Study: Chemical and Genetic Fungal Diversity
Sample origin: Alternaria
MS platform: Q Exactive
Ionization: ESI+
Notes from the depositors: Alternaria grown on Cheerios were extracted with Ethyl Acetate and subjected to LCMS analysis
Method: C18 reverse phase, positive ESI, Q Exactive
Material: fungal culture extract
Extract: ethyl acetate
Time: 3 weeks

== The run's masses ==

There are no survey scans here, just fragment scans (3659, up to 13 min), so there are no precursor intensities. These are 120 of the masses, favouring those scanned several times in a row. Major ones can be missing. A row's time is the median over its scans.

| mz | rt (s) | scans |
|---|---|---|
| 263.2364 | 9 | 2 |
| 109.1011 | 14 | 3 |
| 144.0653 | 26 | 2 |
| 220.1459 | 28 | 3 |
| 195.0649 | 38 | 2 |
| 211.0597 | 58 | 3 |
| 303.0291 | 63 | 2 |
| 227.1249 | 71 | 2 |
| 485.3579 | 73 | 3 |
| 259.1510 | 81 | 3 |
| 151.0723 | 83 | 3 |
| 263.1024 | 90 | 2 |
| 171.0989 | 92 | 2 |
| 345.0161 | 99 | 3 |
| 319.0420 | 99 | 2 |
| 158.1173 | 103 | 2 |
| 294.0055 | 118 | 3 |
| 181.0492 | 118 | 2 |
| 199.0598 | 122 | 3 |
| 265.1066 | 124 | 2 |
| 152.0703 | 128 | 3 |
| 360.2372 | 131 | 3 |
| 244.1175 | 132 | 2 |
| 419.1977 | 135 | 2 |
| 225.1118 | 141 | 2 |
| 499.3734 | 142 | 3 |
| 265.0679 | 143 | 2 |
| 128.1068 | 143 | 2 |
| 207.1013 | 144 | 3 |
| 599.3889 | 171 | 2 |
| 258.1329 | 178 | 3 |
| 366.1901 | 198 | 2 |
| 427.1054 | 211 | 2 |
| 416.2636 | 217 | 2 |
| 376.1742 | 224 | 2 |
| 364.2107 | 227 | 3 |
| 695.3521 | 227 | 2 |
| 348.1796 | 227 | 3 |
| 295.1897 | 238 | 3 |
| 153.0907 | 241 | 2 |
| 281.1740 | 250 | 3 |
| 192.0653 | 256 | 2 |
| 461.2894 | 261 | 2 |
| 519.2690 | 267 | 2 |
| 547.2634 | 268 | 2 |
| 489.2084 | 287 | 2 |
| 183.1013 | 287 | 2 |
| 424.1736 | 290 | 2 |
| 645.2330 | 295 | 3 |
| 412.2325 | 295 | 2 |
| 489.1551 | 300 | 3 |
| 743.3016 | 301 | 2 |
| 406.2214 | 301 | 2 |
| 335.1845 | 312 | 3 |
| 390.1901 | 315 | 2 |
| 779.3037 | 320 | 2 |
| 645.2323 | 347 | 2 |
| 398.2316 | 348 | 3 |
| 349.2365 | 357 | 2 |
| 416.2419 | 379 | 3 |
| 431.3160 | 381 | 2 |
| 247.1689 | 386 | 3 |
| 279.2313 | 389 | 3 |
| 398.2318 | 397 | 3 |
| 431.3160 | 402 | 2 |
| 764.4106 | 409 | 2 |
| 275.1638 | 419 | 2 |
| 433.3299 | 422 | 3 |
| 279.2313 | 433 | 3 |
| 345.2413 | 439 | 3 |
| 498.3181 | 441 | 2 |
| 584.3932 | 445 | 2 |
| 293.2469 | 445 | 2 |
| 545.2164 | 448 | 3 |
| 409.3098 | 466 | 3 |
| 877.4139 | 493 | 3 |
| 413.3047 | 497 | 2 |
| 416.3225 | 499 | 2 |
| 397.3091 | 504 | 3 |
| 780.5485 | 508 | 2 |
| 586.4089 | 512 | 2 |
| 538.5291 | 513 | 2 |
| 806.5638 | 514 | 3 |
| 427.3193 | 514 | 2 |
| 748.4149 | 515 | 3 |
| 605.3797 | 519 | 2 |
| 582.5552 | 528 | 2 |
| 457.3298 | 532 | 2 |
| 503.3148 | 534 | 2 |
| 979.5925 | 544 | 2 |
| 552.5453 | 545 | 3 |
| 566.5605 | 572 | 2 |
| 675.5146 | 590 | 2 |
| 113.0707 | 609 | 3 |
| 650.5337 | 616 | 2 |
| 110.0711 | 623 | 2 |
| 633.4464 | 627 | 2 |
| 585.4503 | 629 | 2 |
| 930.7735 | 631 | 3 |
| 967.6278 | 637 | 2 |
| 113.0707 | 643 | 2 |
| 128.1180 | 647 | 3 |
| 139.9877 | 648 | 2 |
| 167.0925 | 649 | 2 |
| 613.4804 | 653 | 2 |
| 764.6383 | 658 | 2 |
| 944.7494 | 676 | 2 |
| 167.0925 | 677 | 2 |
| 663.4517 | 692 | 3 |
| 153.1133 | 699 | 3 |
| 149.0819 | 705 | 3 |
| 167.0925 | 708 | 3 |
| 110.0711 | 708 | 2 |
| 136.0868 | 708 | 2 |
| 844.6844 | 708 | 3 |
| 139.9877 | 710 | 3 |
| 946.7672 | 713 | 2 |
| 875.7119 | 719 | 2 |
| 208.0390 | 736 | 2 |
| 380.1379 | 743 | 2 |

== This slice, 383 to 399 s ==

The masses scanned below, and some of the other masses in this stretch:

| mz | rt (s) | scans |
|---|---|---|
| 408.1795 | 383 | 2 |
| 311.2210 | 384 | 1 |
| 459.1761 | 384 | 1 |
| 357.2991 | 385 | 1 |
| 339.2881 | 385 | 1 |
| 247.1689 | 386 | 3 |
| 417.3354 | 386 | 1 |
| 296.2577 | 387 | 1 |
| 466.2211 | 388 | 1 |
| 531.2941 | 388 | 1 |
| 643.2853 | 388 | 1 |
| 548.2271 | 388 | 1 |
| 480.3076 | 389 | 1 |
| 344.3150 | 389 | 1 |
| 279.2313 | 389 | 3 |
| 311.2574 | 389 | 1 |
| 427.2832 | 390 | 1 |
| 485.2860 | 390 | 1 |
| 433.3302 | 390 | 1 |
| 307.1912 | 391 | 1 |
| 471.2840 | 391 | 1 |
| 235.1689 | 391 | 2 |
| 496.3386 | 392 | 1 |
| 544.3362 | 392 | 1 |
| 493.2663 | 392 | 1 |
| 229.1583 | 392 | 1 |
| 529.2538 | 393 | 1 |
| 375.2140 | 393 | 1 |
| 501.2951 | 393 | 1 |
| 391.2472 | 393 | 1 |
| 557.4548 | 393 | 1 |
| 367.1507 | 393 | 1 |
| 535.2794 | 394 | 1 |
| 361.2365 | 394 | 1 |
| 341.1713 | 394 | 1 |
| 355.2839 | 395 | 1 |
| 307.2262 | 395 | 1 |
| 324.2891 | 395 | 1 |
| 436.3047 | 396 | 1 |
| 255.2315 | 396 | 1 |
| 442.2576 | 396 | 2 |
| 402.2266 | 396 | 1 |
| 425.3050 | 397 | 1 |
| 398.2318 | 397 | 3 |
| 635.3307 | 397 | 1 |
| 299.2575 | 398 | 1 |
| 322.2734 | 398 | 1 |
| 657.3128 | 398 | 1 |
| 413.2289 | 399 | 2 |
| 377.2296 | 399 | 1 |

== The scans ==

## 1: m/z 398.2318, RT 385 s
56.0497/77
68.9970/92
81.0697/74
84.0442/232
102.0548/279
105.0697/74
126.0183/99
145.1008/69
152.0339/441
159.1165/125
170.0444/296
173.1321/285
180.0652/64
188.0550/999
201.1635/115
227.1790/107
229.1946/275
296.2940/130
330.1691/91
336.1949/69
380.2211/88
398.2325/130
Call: Ion C24H32NO4+, likely [M+H]+ of C24H31NO4; structure open. Class: Pyrrolines.
Ranked candidates for C24H31NO4 [M+H]+:
- Altercrasin E, CC=CC1C=C2C=CC3CC(C)CCC3C2(C)C(=O)C12C(=O)NC(C(C)O)C2=O, p=0.15
- CC=CC=CC1C=CC2CC(C)C=CC2C1(C)C(O)=C1C(=O)NC(C(C)O)C1=O (in silico), p=0.10
- none of these, p=0.75
Assigned peaks:
- 398.2325 precursor
- 380.2211 C24H30NO3+ loss of H2O
- 336.1949 C22H26NO2+ loss of C2H6O2
- 330.1691 C19H24NO4+ loss of C5H8
- 229.1946 C17H25+ loss of C7H7NO4
- 227.1790 C17H23+ loss of C7H9NO4
- 201.1635 C15H21+ loss of C9H11NO4
- 180.0652 C9H10NO3+
- 173.1321 C13H17+
- 170.0444 C7H8NO4+
- 159.1165 C12H15+
- 152.0339 C7H6NO3+
- 145.1008 C11H13+
- 126.0183 C5H4NO3+
- 105.0697 C8H9+
- 102.0548 C4H8NO2+
- 84.0442 C4H6NO+
- 81.0697 C6H9+
- 68.9970 C3HO2+
- 56.0497 C3H6N+

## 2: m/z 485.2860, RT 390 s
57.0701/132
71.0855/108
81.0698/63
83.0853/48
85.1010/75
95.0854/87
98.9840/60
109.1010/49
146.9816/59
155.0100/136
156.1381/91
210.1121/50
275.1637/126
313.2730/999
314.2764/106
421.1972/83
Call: Tentatively the lipid LPG 16:0 (C22H45O9P, [M+H]+).
Assigned peaks:
- 313.2730 C19H37O3+ loss of C3H9O6P
- 155.0100 C3H8O5P+
- 109.1010 C8H13+
- 98.9840 H4O4P+
- 95.0854 C7H11+
- 85.1010 C6H13+
- 83.0853 C6H11+
- 81.0698 C6H9+
- 71.0855 C5H11+
- 57.0701 C4H9+

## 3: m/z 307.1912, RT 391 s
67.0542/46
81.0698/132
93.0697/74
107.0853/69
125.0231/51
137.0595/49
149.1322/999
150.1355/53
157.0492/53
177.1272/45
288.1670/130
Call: Low-mass fragments fit 157.0492 C7H9O4+, 149.1322 C11H17+, 125.0231 C6H5O3+, 107.0853 C8H11+, 93.0697 C7H9+, 81.0698 C6H9+. Candidate ion formulas, none certain: C19H23N4+ 0.10.

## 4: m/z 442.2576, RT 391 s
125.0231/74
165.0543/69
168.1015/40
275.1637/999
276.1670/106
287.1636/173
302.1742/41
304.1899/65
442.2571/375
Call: Ion formula probably C26H36NO5+.
Assigned peaks:
- 442.2571 precursor
- 304.1899 C18H26NO3+ loss of C8H10O2
- 302.1742 C18H24NO3+ loss of C8H12O2
- 287.1636 C18H23O3+ loss of C8H13NO2
- 275.1637 C17H23O3+ loss of C9H13NO2
- 168.1015 C9H14NO2+
- 165.0543 C9H9O3+
- 125.0231 C6H5O3+

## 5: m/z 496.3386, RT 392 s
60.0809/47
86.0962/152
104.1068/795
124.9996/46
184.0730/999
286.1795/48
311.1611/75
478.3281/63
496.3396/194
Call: [M+H]+ of LPC 16:0, C24H50NO7P (rule-based lipid annotation). The spectrum gives chain length, not branching or attachment site.
Assigned peaks:
- 496.3396 precursor
- 478.3281 C24H49NO6P+ loss of H2O
- 311.1611 C13H28O6P+ loss of C11H23NO
- 184.0730 C5H15NO4P+
- 124.9996 C2H6O4P+
- 104.1068 C5H14NO+
- 86.0962 C5H12N+
- 60.0809 C3H10N+

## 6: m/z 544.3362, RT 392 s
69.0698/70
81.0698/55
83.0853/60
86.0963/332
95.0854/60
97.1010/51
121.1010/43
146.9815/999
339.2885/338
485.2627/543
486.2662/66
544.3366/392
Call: [M+Na]+ of LPC 18:1, C26H52NO7P.
Assigned peaks:
- 544.3366 precursor
- 485.2627 C23H43NaO7P+ loss of C3H9N
- 339.2885 C21H39O3+
- 146.9815 C2H5NaO4P+
- 121.1010 C9H13+
- 97.1010 C7H13+
- 95.0854 C7H11+
- 86.0963 C5H12N+
- 83.0853 C6H11+
- 81.0698 C6H9+
- 69.0698 C5H9+

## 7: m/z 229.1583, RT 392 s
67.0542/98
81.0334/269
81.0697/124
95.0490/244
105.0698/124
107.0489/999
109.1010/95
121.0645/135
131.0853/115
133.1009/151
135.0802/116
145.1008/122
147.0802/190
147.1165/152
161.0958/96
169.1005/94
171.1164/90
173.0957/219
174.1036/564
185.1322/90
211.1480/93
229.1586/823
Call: Ion formula C16H21O+; adduct and structure open.
Assigned peaks:
- 229.1586 precursor
- 211.1480 C16H19+ loss of H2O
- 185.1322 C14H17+ loss of C2H4O
- 174.1036 C12H14O+•
- 173.0957 C12H13O+ loss of C4H8
- 171.1164 C13H15+ loss of C3H6O
- 169.1005 C13H13+ loss of C3H8O
- 161.0958 C11H13O+ loss of C5H8
- 147.1165 C11H15+ loss of C5H6O
- 147.0802 C10H11O+ loss of C6H10
- 145.1008 C11H13+ loss of C5H8O
- 135.0802 C9H11O+ loss of C7H10
- 131.0853 C10H11+ loss of C6H10O
- 121.0645 C8H9O+ loss of C8H12
- 109.1010 C8H13+ loss of C8H8O
- 107.0489 C7H7O+ loss of C9H14
- 105.0698 C8H9+ loss of C8H12O
- 95.0490 C6H7O+ loss of C10H14
- 81.0697 C6H9+ loss of C10H12O
- 81.0334 C5H5O+ loss of C11H16
- 67.0542 C5H7+ loss of C11H14O

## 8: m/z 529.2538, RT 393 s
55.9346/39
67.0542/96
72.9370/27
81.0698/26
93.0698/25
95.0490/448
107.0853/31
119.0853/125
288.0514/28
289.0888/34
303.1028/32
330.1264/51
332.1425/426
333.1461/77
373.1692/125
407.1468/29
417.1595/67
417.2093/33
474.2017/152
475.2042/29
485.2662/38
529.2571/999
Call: Low-mass fragments fit 119.0853 C9H11+, 107.0853 C8H11+, 95.0490 C6H7O+, 93.0698 C7H9+, 81.0698 C6H9+, 67.0542 C5H7+.

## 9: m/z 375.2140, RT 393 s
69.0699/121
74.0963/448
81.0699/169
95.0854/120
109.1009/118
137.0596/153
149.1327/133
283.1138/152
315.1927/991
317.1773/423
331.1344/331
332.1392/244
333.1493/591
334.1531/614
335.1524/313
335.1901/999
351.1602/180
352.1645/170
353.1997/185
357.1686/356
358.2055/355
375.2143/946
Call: Ion formula probably C20H32NaO5+. A better scan would help confirm this. Some main peaks are unassigned, so the spectrum may be mixed.

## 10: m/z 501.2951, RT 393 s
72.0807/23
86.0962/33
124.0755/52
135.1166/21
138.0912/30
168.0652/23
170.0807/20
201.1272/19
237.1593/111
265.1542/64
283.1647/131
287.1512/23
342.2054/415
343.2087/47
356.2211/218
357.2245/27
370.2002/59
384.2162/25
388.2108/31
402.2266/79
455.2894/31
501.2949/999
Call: Ion formula probably C24H47NaO7P+. Another ion of the same compound would help confirm this.

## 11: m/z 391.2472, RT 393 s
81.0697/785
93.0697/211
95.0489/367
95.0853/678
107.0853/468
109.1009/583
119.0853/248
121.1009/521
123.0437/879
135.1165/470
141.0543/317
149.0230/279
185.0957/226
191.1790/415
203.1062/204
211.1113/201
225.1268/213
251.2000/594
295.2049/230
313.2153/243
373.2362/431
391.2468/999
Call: Ion formula C23H35O5+; adduct and structure open.
Assigned peaks:
- 391.2468 precursor
- 373.2362 C23H33O4+ loss of H2O
- 313.2153 C21H29O2+ loss of C2H6O3
- 295.2049 C21H27O+
- 251.2000 C16H27O2+ loss of C7H8O3
- 211.1113 C15H15O+
- 203.1062 C13H15O2+ loss of C10H20O3
- 191.1790 C14H23+
- 185.0957 C13H13O+
- 149.0230 C8H5O3+
- 141.0543 C7H9O3+
- 135.1165 C10H15+
- 123.0437 C7H7O2+
- 121.1009 C9H13+
- 119.0853 C9H11+
- 109.1009 C8H13+
- 107.0853 C8H11+
- 95.0853 C7H11+
- 95.0489 C6H7O+
- 93.0697 C7H9+
- 81.0697 C6H9+

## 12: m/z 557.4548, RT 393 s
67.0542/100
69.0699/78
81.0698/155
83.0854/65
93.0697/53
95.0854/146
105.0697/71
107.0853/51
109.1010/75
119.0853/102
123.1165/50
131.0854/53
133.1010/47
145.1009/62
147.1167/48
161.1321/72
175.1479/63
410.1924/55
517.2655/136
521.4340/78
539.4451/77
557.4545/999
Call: Ion formula probably C36H61O4+.
Assigned peaks:
- 557.4545 precursor
- 539.4451 C36H59O3+ loss of H2O
- 521.4340 C36H57O2+ loss of 2 H2O
- 175.1479 C13H19+
- 161.1321 C12H17+
- 147.1167 C11H15+
- 145.1009 C11H13+
- 131.0854 C10H11+
- 123.1165 C9H15+
- 119.0853 C9H11+
- 109.1010 C8H13+
- 107.0853 C8H11+
- 105.0697 C8H9+
- 95.0854 C7H11+
- 93.0697 C7H9+
- 83.0854 C6H11+
- 81.0698 C6H9+
- 69.0699 C5H9+
- 67.0542 C5H7+

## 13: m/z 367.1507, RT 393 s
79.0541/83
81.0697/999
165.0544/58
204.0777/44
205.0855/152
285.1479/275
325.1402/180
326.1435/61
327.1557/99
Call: Ion formula probably C20H24NaO5+. Another ion of the same compound would help confirm this.
Assigned peaks:
- 325.1402 C18H22NaO4+ loss of C2H2O
- 285.1479 C18H21O3+ loss of C2H3NaO2
- 205.0855 C12H13O3+ loss of C8H11NaO2
- 165.0544 C9H9O3+
- 81.0697 C6H9+
- 79.0541 C6H7+

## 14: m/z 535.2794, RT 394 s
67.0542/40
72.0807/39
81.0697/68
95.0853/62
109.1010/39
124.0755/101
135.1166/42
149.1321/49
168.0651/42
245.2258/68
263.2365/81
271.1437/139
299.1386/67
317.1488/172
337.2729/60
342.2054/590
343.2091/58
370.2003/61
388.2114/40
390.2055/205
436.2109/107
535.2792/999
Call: Ion formula probably C31H39N2O6+.
Assigned peaks:
- 535.2792 precursor
- 436.2109 C26H30NO5+ loss of C5H9NO
- 390.2055 C25H28NO3+ loss of C6H11NO3
- 388.2114 C22H30NO5+ loss of C9H9NO
- 370.2003 C22H28NO4+ loss of C9H11NO2
- 342.2054 C21H28NO3+ loss of C10H11NO3
- 317.1488 C17H21N2O4+
- 299.1386 C17H19N2O3+
- 271.1437 C16H19N2O2+
- 263.2365 C18H31O+
- 245.2258 C18H29+
- 168.0651 C8H10NO3+
- 149.1321 C11H17+
- 135.1166 C10H15+
- 124.0755 C7H10NO+
- 109.1010 C8H13+
- 95.0853 C7H11+
- 81.0697 C6H9+
- 72.0807 C4H10N+
- 67.0542 C5H7+

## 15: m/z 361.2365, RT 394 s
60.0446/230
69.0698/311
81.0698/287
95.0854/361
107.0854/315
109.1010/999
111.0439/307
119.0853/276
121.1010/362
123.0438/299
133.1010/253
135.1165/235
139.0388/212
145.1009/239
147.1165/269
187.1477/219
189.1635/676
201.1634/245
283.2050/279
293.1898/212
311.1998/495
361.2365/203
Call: Ion formula C22H33O4+; adduct and structure open.
Assigned peaks:
- 361.2365 precursor
- 311.1998 C21H27O2+
- 293.1898 C21H25O+
- 283.2050 C20H27O+ loss of C2H6O3
- 201.1634 C15H21+ loss of C7H12O4
- 189.1635 C14H21+ loss of C8H12O4
- 187.1477 C14H19+ loss of C8H14O4
- 147.1165 C11H15+
- 145.1009 C11H13+
- 139.0388 C7H7O3+
- 135.1165 C10H15+
- 123.0438 C7H7O2+
- 121.1010 C9H13+
- 119.0853 C9H11+
- 111.0439 C6H7O2+
- 109.1010 C8H13+
- 107.0854 C8H11+
- 95.0854 C7H11+
- 81.0698 C6H9+
- 69.0698 C5H9+

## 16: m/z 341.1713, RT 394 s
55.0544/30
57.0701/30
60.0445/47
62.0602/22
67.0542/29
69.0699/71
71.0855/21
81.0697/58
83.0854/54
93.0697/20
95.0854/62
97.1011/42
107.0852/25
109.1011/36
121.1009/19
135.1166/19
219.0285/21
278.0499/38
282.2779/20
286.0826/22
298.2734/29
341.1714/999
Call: Ion formula probably C19H26NaO4+.
Assigned peaks:
- 341.1714 precursor
- 135.1166 C10H15+
- 121.1009 C9H13+
- 109.1011 C8H13+
- 107.0852 C8H11+
- 97.1011 C7H13+
- 95.0854 C7H11+
- 93.0697 C7H9+
- 83.0854 C6H11+
- 81.0697 C6H9+
- 71.0855 C5H11+
- 69.0699 C5H9+
- 67.0542 C5H7+
- 57.0701 C4H9+
- 55.0544 C4H7+

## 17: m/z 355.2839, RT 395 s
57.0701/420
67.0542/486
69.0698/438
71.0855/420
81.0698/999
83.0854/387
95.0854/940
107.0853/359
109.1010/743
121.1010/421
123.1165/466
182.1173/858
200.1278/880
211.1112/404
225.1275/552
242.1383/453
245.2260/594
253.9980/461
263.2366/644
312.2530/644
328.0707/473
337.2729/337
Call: Tentatively the lipid MG 18:2 (C21H38O4, [M+H]+).
Assigned peaks:
- 337.2729 C21H37O3+ loss of H2O
- 263.2366 C18H31O+ loss of C3H8O3
- 245.2260 C18H29+
- 123.1165 C9H15+
- 121.1010 C9H13+
- 109.1010 C8H13+
- 107.0853 C8H11+
- 95.0854 C7H11+
- 83.0854 C6H11+
- 81.0698 C6H9+
- 71.0855 C5H11+
- 69.0698 C5H9+
- 67.0542 C5H7+
- 57.0701 C4H9+

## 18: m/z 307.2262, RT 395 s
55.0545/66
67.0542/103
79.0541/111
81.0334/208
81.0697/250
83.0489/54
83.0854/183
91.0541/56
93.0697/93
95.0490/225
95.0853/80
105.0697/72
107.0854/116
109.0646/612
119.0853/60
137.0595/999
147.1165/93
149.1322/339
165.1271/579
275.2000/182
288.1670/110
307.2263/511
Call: Ion formula C19H31O3+; adduct and structure open.
Assigned peaks:
- 307.2263 precursor
- 275.2000 C18H27O2+ loss of CH4O
- 165.1271 C11H17O+ loss of C8H14O2
- 149.1322 C11H17+ loss of C8H14O3
- 147.1165 C11H15+ loss of C8H16O3
- 137.0595 C8H9O2+ loss of C11H22O
- 119.0853 C9H11+ loss of C10H20O3
- 109.0646 C7H9O+ loss of C12H22O2
- 107.0854 C8H11+
- 105.0697 C8H9+
- 95.0853 C7H11+
- 95.0490 C6H7O+
- 93.0697 C7H9+
- 91.0541 C7H7+
- 83.0854 C6H11+
- 83.0489 C5H7O+
- 81.0697 C6H9+
- 81.0334 C5H5O+
- 79.0541 C6H7+
- 67.0542 C5H7+
- 55.0545 C4H7+

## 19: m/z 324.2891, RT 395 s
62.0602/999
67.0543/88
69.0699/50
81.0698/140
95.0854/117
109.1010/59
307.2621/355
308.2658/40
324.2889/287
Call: Ion formula C20H38NO2+; adduct and structure open.
Assigned peaks:
- 324.2889 precursor
- 307.2621 C20H35O2+ loss of NH3
- 109.1010 C8H13+
- 95.0854 C7H11+
- 81.0698 C6H9+
- 69.0699 C5H9+
- 67.0543 C5H7+
- 62.0602 C2H8NO+

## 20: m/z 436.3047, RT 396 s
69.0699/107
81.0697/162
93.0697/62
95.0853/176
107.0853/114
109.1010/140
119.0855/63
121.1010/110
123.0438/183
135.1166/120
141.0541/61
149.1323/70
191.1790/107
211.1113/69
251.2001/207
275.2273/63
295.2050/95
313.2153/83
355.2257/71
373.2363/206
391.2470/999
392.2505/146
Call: Ion C25H42NO5+, likely [M+NH4]+ of C25H38O5; structure open.
Assigned peaks:
- 391.2470 C23H35O5+ loss of C2H7N
- 373.2363 C23H33O4+
- 355.2257 C23H31O3+
- 251.2001 C16H27O2+ loss of C9H15NO3
- 211.1113 C15H15O+
- 191.1790 C14H23+
- 149.1323 C11H17+
- 141.0541 C7H9O3+
- 135.1166 C10H15+
- 123.0438 C7H7O2+
- 121.1010 C9H13+
- 119.0855 C9H11+
- 109.1010 C8H13+
- 107.0853 C8H11+
- 95.0853 C7H11+
- 93.0697 C7H9+
- 81.0697 C6H9+
- 69.0699 C5H9+

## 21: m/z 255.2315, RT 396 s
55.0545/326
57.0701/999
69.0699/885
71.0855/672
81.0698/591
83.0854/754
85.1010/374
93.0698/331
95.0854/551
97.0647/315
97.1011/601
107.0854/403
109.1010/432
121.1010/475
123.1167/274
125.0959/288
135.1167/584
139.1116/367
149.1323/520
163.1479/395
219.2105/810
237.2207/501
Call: Ion formula C16H31O2+; adduct and structure open.
Assigned peaks:
- 237.2207 C16H29O+ loss of H2O
- 219.2105 C16H27+ loss of 2 H2O
- 139.1116 C9H15O+ loss of C7H16O
- 135.1167 C10H15+
- 125.0959 C8H13O+ loss of C8H18O
- 123.1167 C9H15+ loss of C7H16O2
- 121.1010 C9H13+
- 109.1010 C8H13+ loss of C8H18O2
- 107.0854 C8H11+
- 97.1011 C7H13+ loss of C9H18O2
- 97.0647 C6H9O+ loss of C10H22O
- 95.0854 C7H11+ loss of C9H20O2
- 93.0698 C7H9+
- 85.1010 C6H13+ loss of C10H18O2
- 83.0854 C6H11+ loss of C10H20O2
- 81.0698 C6H9+ loss of C10H22O2
- 71.0855 C5H11+ loss of C11H20O2
- 69.0699 C5H9+ loss of C11H22O2
- 57.0701 C4H9+ loss of C12H22O2
- 55.0545 C4H7+

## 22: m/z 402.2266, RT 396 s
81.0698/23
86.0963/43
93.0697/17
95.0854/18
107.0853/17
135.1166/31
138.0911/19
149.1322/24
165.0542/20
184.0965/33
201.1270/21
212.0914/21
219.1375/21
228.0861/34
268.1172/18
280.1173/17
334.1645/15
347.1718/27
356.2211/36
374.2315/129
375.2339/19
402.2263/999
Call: Ion formula C23H32NO5+; adduct and structure open.
Assigned peaks:
- 402.2263 precursor
- 374.2315 C22H32NO4+ loss of CO
- 356.2211 C22H30NO3+ loss of CH2O2
- 347.1718 C19H25NO5+•
- 334.1645 C18H24NO5+ loss of C5H8
- 280.1173 C14H18NO5+ loss of C9H14
- 268.1172 C13H18NO5+ loss of C10H14
- 228.0861 C10H14NO5+ loss of C13H18
- 219.1375 C14H19O2+ loss of C9H13NO3
- 212.0914 C10H14NO4+ loss of C13H18O
- 201.1270 C14H17O+
- 184.0965 C9H14NO3+
- 165.0542 C9H9O3+
- 149.1322 C11H17+
- 138.0911 C8H12NO+
- 135.1166 C10H15+
- 107.0853 C8H11+
- 95.0854 C7H11+
- 93.0697 C7H9+
- 86.0963 C5H12N+
- 81.0698 C6H9+

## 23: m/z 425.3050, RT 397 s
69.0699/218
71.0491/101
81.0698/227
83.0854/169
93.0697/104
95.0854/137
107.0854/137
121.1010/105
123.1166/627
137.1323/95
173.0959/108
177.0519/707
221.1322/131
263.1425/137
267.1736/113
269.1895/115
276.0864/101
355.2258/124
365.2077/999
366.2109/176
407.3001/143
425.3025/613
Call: Ion formula probably C28H41O3+. A better scan would help confirm this.
Assigned peaks:
- 425.3025 precursor
- 355.2258 C23H31O3+ loss of C5H10
- 269.1895 C19H25O+ loss of C9H16O2
- 267.1736 C19H23O+ loss of C9H18O2
- 221.1322 C17H17+
- 173.0959 C12H13O+
- 137.1323 C10H17+
- 123.1166 C9H15+
- 121.1010 C9H13+
- 107.0854 C8H11+
- 95.0854 C7H11+
- 93.0697 C7H9+
- 83.0854 C6H11+
- 81.0698 C6H9+
- 71.0491 C4H7O+
- 69.0699 C5H9+

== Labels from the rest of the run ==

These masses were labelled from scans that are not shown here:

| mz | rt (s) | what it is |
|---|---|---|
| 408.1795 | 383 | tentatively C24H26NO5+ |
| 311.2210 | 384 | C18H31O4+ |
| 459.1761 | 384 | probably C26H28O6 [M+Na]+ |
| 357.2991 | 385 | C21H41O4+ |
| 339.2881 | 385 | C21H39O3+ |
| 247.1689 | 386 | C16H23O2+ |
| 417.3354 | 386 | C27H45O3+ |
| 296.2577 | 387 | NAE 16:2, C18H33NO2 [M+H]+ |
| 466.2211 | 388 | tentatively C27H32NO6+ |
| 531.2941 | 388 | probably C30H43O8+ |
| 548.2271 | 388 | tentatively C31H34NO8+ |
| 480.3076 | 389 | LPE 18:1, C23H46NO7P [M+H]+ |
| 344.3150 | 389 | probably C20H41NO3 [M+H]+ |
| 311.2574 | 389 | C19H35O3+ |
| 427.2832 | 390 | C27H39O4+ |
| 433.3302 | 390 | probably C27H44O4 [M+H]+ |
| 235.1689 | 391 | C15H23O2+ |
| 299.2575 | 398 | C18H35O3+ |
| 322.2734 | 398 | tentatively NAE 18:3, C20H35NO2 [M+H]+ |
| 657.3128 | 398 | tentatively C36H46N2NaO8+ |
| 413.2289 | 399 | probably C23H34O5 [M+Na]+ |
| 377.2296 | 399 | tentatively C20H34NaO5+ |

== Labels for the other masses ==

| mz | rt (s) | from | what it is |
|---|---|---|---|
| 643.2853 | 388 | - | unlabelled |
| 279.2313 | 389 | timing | probably [M+H-NH3]+ of the molecule that gives 296.2577 (NAE 16:2) |
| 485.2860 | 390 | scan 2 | tentatively LPG 16:0, C22H45O9P [M+H]+ |
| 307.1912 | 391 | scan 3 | unlabelled |
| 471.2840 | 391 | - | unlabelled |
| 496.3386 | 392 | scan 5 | LPC 16:0, C24H50NO7P [M+H]+ |
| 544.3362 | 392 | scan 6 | LPC 18:1, C26H52NO7P [M+Na]+ |
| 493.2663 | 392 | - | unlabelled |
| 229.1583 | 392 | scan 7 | C16H21O+ |
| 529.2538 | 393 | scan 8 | unlabelled |
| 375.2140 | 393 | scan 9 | tentatively C20H32NaO5+ (the spectrum may be mixed) |
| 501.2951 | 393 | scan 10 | tentatively C24H47NaO7P+ |
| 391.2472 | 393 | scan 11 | C23H35O5+ |
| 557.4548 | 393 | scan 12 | tentatively C36H61O4+ |
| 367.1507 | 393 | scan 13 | tentatively C20H24NaO5+ |
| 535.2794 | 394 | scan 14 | tentatively C31H39N2O6+ |
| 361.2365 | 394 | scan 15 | C22H33O4+ |
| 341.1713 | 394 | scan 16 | tentatively C19H26NaO4+ |
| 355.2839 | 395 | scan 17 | tentatively MG 18:2, C21H38O4 [M+H]+ |
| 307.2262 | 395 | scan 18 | C19H31O3+ |
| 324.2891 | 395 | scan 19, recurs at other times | C20H38NO2+ (perhaps background, or a peak's tail) |
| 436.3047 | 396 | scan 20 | probably C25H38O5 [M+NH4]+ |
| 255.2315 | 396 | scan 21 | C16H31O2+ |
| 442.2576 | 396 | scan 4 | tentatively C26H36NO5+ |
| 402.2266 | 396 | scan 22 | C23H32NO5+ |
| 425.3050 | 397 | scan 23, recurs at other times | tentatively C28H41O3+ (perhaps background, or a peak's tail) |
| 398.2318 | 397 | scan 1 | probably C24H31NO4 [M+H]+ |
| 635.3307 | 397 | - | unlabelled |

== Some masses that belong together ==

- At 387 s, 2 masses probably come from one molecule, NAE 16:2 (C18H33NO2): 296.2577 [M+H]+ and 279.2313 [M+H-NH3]+.